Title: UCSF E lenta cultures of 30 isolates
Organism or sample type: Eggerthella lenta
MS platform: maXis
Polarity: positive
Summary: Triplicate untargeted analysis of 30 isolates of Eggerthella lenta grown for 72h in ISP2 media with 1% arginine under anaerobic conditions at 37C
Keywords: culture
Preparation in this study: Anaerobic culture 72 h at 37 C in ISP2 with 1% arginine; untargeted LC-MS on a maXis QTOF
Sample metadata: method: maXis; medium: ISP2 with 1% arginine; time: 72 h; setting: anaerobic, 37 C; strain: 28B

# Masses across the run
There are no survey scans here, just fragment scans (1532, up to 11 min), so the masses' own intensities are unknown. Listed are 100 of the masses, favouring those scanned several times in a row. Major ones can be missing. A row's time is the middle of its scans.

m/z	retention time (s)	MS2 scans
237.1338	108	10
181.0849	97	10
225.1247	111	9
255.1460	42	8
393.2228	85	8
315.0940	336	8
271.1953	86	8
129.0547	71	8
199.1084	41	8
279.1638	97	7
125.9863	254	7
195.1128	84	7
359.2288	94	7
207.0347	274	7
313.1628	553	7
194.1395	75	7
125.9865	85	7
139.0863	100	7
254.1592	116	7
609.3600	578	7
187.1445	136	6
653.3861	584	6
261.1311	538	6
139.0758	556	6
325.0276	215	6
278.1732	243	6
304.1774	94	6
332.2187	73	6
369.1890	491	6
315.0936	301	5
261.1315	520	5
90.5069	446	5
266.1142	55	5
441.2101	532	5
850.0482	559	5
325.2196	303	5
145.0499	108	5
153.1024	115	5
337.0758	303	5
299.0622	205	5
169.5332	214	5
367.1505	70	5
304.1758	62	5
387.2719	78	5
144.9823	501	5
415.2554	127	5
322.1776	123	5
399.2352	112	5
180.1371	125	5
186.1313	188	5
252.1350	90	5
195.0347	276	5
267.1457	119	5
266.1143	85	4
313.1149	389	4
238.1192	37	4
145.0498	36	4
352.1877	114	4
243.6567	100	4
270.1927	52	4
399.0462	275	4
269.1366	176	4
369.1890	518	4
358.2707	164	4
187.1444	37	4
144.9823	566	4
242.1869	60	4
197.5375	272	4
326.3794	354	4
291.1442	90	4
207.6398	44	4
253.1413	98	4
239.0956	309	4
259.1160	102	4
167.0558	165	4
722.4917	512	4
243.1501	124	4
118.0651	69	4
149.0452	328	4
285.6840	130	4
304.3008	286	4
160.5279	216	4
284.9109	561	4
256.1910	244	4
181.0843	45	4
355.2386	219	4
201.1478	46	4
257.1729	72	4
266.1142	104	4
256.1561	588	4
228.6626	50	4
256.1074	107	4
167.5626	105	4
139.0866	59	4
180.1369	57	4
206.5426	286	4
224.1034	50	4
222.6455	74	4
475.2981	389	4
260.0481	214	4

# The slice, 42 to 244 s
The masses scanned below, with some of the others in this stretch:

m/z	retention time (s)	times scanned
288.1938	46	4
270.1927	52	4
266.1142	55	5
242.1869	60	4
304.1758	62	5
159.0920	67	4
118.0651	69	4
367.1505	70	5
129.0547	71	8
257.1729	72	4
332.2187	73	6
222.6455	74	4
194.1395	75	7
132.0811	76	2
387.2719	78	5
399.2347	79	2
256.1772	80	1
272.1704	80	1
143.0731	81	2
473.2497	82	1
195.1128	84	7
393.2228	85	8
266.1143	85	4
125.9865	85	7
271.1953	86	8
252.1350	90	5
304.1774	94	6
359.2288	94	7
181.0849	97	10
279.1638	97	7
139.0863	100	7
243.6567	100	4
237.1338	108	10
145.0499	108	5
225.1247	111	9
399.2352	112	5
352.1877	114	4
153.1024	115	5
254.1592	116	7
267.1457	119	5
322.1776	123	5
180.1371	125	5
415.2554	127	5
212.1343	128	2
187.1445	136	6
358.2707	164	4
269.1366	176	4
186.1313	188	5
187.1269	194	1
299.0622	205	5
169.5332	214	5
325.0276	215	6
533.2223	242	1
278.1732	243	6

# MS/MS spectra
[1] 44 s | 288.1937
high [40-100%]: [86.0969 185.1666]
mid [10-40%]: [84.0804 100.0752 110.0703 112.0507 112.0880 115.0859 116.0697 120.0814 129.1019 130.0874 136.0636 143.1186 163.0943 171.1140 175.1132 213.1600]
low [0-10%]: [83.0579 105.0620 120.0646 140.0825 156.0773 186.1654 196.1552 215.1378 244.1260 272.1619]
Tentative composition C13H26N3O4+.
Fragment ions:
- 272.1619 = C12H22N3O4+ loss of CH4
- 213.1600 = C11H21N2O2+ loss of C2H5NO2
- 171.1140 = C8H15N2O2+ loss of C5H11NO2
- 156.0773 = C6H10N3O2+ loss of C7H16O2
- 143.1186 = C7H15N2O+ loss of C6H11NO3
- 140.0825 = C6H10N3O+ loss of C7H16O3
- 136.0636 = C7H8N2O+•
- 130.0874 = C6H12NO2+ loss of C7H14N2O2
- 129.1019 = C6H13N2O+ loss of C7H13NO3
- 120.0814 = C8H10N+
- 115.0859 = C5H11N2O+ loss of C8H15NO3
- 112.0880 = C5H10N3+ loss of C8H16O4
- 112.0507 = C4H6N3O+ loss of C9H20O3
- 100.0752 = C5H10NO+ loss of C8H16N2O3
- 86.0969 = C5H12N+
- 84.0804 = C5H10N+

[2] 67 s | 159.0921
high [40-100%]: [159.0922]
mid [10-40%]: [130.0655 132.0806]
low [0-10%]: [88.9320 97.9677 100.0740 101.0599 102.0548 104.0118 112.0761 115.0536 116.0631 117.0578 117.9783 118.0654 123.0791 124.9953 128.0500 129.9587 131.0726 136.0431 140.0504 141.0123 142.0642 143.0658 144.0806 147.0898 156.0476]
Likely formula C10H10N2 ([M+H]+, ion C10H11N2+).
Ranked candidates for C10H10N2 [M+H]+:
- 1,2,3,4-tetrahydropyrrolo[2,3-b]indole, c1ccc2c3c([nH]c2c1)NCC3 0.39
- 3-(aziridin-2-yl)-1H-indole, c1ccc2c(C3CN3)c[nH]c2c1 0.10
- 2-(1H-indol-3-yl)ethanimine, N=CCc1c[nH]c2ccccc12 0.06
- none of these 0.45
Fragment ions:
- 159.0922 = C10H11N2+ (precursor)
- 132.0806 = C9H10N+ loss of HCN
- 130.0655 = C9H8N+ loss of CH3N
- 118.0654 = C8H8N+ loss of C2H3N
- 117.0578 = C8H7N+•
- 115.0536 = C9H7+ loss of CH4N2

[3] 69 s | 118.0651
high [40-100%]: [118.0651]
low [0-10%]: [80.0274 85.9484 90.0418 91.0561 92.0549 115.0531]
The ion is C8H8N+. A better scan would help confirm this.

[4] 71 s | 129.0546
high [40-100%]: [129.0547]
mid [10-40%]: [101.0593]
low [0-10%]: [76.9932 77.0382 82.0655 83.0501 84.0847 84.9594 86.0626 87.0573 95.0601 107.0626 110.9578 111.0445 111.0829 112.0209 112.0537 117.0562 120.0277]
Likely formula C6H8O3 ([M+H]+, ion C6H9O3+). A better scan would help confirm this.
Ranked candidates for C6H8O3 [M+H]+:
- Furaneol, CC1=C(O)C(=O)C(C)O1 0.17
- Sotolon, CC1=C(O)C(=O)OC1C 0.07
- Dihydro-4,4-dimethyl-2,3-furandione, CC1(C)COC(=O)C1=O 0.05
- none of these 0.71
Fragment ions:
- 129.0547 = C6H9O3+ (precursor)
- 111.0445 = C6H7O2+ loss of H2O
- 101.0593 = C5H9O2+ loss of CO
- 83.0501 = C5H7O+ loss of CH2O2

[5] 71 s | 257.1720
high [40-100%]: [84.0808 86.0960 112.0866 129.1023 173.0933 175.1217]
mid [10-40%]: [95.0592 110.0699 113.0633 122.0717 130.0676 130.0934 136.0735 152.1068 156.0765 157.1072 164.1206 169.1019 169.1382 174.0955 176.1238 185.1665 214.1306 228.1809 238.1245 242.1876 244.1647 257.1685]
By mass alone: 156.0765 C6H10N3O2+, 112.0866 C5H10N3+, 86.0960 C5H12N+, 84.0808 C5H10N+. Possible markers: 86.0960 (leucine or isoleucine immonium), 84.0808 (lysine or pipecolate immonium). Formula: undetermined. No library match.

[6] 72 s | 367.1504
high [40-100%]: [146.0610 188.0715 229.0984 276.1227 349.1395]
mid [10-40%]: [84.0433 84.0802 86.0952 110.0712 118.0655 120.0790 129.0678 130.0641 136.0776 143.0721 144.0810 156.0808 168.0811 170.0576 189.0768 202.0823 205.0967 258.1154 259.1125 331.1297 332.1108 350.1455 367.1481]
Likely formula C17H22N2O7 ([M+H]+, ion C17H23N2O7+). A better scan would help confirm this.
Ranked candidates for C17H22N2O7 [M+H]+:
- 1-beta-D-Glucopyranosyl-L-tryptophan, NC(Cc1cn(C2OC(CO)C(O)C(O)C2O)c2ccccc12)C(=O)O 0.13
- NC(Cc1c[nH]c2ccccc12)C(=O)C(=O)C(O)C(O)C(O)C(O)CO 0.07
- NC(Cc1c[nH]c2ccccc12)C(=O)C(O)C(=O)C(O)C(O)C(O)CO 0.03
- N-(1-Deoxy-1-fructosyl)tryptophan, O=C(O)C(Cc1c[nH]c2ccccc12)NCC1(O)OC(CO)C(O)C1O 0.03
- none of these 0.74
Fragment ions:
- 367.1481 = C17H23N2O7+ (precursor)
- 349.1395 = C17H21N2O6+ loss of H2O
- 331.1297 = C17H19N2O5+ loss of 2 H2O
- 276.1227 = C15H18NO4+ loss of C2H5NO3
- 229.0984 = C13H13N2O2+ loss of C4H10O5
- 205.0967 = C11H13N2O2+ loss of C6H10O5
- 188.0715 = C11H10NO2+ loss of C6H13NO5
- 170.0576 = C8H10O4+•
- 168.0811 = C12H10N+ loss of C5H13NO7
- 156.0808 = C11H10N+
- 146.0610 = C9H8NO+
- 144.0810 = C10H10N+
- 118.0655 = C8H8N+
- 84.0802 = C5H10N+

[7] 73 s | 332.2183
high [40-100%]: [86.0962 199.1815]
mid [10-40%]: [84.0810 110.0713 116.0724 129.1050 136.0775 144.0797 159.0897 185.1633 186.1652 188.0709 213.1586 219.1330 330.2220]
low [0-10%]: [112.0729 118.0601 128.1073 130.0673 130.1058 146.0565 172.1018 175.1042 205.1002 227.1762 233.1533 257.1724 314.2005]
Tentative composition C15H30N3O5+. A better scan would help confirm this.
Ranked candidates for C15H29N3O5 [M+H]+:
- Leu-Val-Thr, CC(C)CC(N)C(=O)NC(C(=O)NC(C(=O)O)C(C)O)C(C)C 0.05
- Marimastat, CNC(=O)C(NC(=O)C(CC(C)C)C(O)C(=O)NO)C(C)(C)C 0.04
- Ile-Ser-Ile, CCC(C)C(N)C(=O)NC(CO)C(=O)NC(C(=O)O)C(C)CC 0.03
- Ile-Val-Thr, CCC(C)C(N)C(=O)NC(C(=O)NC(C(=O)O)C(C)O)C(C)C 0.03
- none of these 0.85
Fragment ions:
- 227.1762 = C12H23N2O2+ loss of C3H7NO3
- 219.1330 = C9H19N2O4+ loss of C6H11NO
- 199.1815 = C11H23N2O+ loss of C4H7NO4
- 146.0565 = C4H8N3O3+ loss of C11H22O2
- 128.1073 = C7H14NO+
- 110.0713 = C5H8N3+
- 86.0962 = C5H12N+
- 84.0810 = C5H10N+

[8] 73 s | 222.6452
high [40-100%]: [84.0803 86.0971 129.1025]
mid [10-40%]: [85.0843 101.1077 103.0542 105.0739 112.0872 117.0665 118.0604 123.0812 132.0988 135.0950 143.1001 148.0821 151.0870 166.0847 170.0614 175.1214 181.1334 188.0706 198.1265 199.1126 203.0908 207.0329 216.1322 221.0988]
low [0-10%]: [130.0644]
Formula: undetermined. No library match.

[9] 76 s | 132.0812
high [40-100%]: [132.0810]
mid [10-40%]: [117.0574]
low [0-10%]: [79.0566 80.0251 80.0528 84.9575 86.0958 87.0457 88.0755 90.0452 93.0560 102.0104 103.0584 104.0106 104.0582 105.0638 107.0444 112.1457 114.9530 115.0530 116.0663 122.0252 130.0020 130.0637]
The ion is C9H10N+. A better scan would help confirm this.
Fragment ions:
- 132.0810 = C9H10N+ (precursor)
- 117.0574 = C8H7N+•

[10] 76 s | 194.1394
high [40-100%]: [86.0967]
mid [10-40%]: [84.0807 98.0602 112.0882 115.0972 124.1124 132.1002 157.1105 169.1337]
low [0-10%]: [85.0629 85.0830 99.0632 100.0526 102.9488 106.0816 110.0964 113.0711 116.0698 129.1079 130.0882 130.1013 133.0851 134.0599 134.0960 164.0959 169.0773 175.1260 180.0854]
Tentative composition C8H20NO4+. A better scan would help confirm this.
Fragment ions:
- 110.0964 = C7H12N+
- 98.0602 = C5H8NO+
- 86.0967 = C5H12N+ loss of C3H8O4
- 84.0807 = C5H10N+

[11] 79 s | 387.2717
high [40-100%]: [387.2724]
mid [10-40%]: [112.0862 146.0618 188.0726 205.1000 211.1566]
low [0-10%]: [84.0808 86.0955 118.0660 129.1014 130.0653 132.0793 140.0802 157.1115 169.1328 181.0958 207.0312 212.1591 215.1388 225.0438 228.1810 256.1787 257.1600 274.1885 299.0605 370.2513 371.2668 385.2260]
Likely formula C17H34N6O4 ([M+H]+, ion C17H35N6O4+).

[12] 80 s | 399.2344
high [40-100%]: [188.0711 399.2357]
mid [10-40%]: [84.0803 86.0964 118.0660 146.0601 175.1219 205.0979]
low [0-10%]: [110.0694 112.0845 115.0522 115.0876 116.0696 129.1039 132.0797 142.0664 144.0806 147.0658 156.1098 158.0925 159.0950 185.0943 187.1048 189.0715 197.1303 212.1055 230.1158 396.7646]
[M+H]+ of C17H30N6O5; a weak lead is Pyroglutamylisoleucylarginine, CCC(C)C(NC(=O)C1CCC(=O)N1)C(=O)NC(CCCN=C(N)N)C(=O)O or something close to it.
Fragment ions:
- 399.2357 = C17H31N6O5+ (precursor)
- 205.0979 = C11H13N2O2+ loss of C6H18N4O3
- 188.0711 = C11H10NO2+
- 158.0925 = C6H12N3O2+
- 146.0601 = C9H8NO+
- 144.0806 = C10H10N+
- 142.0664 = C10H8N+
- 118.0660 = C8H8N+
- 115.0876 = C5H11N2O+
- 86.0964 = C5H12N+
- 84.0803 = C5H10N+

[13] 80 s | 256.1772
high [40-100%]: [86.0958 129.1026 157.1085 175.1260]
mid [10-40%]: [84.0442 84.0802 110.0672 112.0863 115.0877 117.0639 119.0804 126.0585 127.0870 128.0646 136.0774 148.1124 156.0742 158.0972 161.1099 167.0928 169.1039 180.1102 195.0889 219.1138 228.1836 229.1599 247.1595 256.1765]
By mass alone: 148.1124 C10H14N+, 115.0877 C5H11N2O+, 112.0863 C5H10N3+, 86.0958 C5H12N+, 84.0802 C5H10N+. Possible markers: 86.0958 (leucine or isoleucine immonium), 84.0802 (lysine or pipecolate immonium). Formula: undetermined. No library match.

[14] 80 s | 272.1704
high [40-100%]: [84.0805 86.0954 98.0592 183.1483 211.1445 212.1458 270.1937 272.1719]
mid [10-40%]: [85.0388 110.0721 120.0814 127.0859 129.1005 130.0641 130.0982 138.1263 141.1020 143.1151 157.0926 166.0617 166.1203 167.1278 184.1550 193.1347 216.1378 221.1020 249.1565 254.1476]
Tentative composition C11H22N5O3+. A better scan would help confirm this.

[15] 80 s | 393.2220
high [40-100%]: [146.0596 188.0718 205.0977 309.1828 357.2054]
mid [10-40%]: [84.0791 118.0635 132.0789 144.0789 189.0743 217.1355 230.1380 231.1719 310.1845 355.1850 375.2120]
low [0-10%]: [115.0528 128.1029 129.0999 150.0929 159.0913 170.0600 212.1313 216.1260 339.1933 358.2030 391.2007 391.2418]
Tentative composition C17H33N2O8+. A better scan would help confirm this.
Fragment ions:
- 375.2120 = C17H31N2O7+ loss of H2O
- 339.1933 = C17H27N2O5+ loss of 3 H2O
- 309.1828 = C16H25N2O4+
- 231.1719 = C11H23N2O3+ loss of C6H10O5
- 230.1380 = C11H20NO4+ loss of C6H13NO4
- 205.0977 = C11H13N2O2+
- 188.0718 = C11H10NO2+
- 170.0600 = C11H8NO+
- 159.0913 = C10H11N2+
- 146.0596 = C9H8NO+

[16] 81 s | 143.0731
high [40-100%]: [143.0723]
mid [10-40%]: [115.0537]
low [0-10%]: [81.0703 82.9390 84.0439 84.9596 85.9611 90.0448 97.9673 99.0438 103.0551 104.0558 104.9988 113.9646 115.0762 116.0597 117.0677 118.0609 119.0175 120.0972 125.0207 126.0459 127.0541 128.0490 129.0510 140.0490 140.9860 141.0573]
By mass alone: 128.0490 C9H6N+, 115.0537 C9H7+. Formula: undetermined. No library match.

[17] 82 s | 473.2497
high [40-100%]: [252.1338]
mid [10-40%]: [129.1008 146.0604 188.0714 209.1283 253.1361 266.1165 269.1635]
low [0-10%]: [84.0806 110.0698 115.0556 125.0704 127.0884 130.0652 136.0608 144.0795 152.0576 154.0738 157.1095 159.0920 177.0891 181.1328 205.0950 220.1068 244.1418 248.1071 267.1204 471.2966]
Tentative composition C23H33N6O5+.
Fragment ions:
- 252.1338 = C12H18N3O3+
- 209.1283 = C11H17N2O2+
- 188.0714 = C11H10NO2+
- 152.0576 = C5H6N5O+
- 146.0604 = C9H8NO+
- 136.0608 = C4H10NO4+
- 130.0652 = C9H8N+
- 125.0704 = C6H9N2O+

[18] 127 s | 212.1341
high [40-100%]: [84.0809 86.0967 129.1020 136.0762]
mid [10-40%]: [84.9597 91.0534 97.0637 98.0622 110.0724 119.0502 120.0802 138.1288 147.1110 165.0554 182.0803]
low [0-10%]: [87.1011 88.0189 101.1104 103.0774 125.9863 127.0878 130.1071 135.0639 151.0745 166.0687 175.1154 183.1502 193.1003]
By mass alone: 138.1288 C9H16N+. Formula: undetermined. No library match.

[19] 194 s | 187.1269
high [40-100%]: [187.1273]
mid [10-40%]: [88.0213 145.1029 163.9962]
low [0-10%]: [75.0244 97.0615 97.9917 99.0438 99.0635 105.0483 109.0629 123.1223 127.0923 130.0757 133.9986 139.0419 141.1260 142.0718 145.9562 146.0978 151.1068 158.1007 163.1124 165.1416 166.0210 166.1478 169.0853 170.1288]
Precursor loses 2 H2O to 151.1068. Formula: undetermined. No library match.

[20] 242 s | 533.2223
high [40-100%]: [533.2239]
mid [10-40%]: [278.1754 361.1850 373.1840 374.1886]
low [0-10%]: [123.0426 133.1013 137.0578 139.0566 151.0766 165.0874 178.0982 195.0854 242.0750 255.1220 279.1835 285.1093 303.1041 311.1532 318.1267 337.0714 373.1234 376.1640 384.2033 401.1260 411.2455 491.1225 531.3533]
By mass alone: 151.0766 C9H11O2+, 133.1013 C10H13+. Formula: undetermined. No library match.

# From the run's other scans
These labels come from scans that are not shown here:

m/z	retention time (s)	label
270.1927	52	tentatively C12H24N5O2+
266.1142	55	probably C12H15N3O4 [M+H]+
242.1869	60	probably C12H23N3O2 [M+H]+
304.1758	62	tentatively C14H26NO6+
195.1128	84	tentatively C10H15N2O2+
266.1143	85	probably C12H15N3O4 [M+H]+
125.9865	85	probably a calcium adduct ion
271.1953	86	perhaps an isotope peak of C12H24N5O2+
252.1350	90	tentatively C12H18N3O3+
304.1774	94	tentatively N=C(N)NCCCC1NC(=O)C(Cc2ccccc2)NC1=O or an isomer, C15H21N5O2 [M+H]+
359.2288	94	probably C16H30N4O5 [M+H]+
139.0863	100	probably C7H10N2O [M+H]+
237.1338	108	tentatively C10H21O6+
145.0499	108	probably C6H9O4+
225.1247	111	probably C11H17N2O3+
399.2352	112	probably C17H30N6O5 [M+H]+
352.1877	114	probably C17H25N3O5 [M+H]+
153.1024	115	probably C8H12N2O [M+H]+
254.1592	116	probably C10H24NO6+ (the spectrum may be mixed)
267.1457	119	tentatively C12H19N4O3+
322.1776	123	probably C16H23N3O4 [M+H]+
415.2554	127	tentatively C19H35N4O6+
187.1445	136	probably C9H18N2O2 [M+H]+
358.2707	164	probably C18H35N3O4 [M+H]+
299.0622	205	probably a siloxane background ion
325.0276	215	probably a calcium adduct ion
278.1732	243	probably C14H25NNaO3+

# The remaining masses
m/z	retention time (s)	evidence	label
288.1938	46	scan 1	tentatively C13H26N3O4+
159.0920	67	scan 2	probably C10H10N2 [M+H]+
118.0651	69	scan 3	probably C8H8N+
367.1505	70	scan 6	probably C17H22N2O7 [M+H]+
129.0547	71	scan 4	probably C6H8O3 [M+H]+
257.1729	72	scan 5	unassigned
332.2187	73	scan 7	tentatively C15H30N3O5+
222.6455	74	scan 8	unassigned
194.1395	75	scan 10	tentatively C8H20NO4+
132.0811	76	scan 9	probably C9H10N+
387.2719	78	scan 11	probably C17H34N6O4 [M+H]+
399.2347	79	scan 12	tentatively Pyroglutamylisoleucylarginine or an isomer, C17H30N6O5 [M+H]+
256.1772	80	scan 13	unassigned
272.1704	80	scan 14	tentatively C11H22N5O3+
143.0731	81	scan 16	unassigned
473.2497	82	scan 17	tentatively C23H33N6O5+
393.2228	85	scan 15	tentatively C17H33N2O8+
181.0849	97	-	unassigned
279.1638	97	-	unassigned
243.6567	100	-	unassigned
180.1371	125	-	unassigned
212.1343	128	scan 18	unassigned
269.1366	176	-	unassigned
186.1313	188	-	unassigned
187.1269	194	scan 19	unassigned
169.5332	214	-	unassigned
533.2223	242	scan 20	unassigned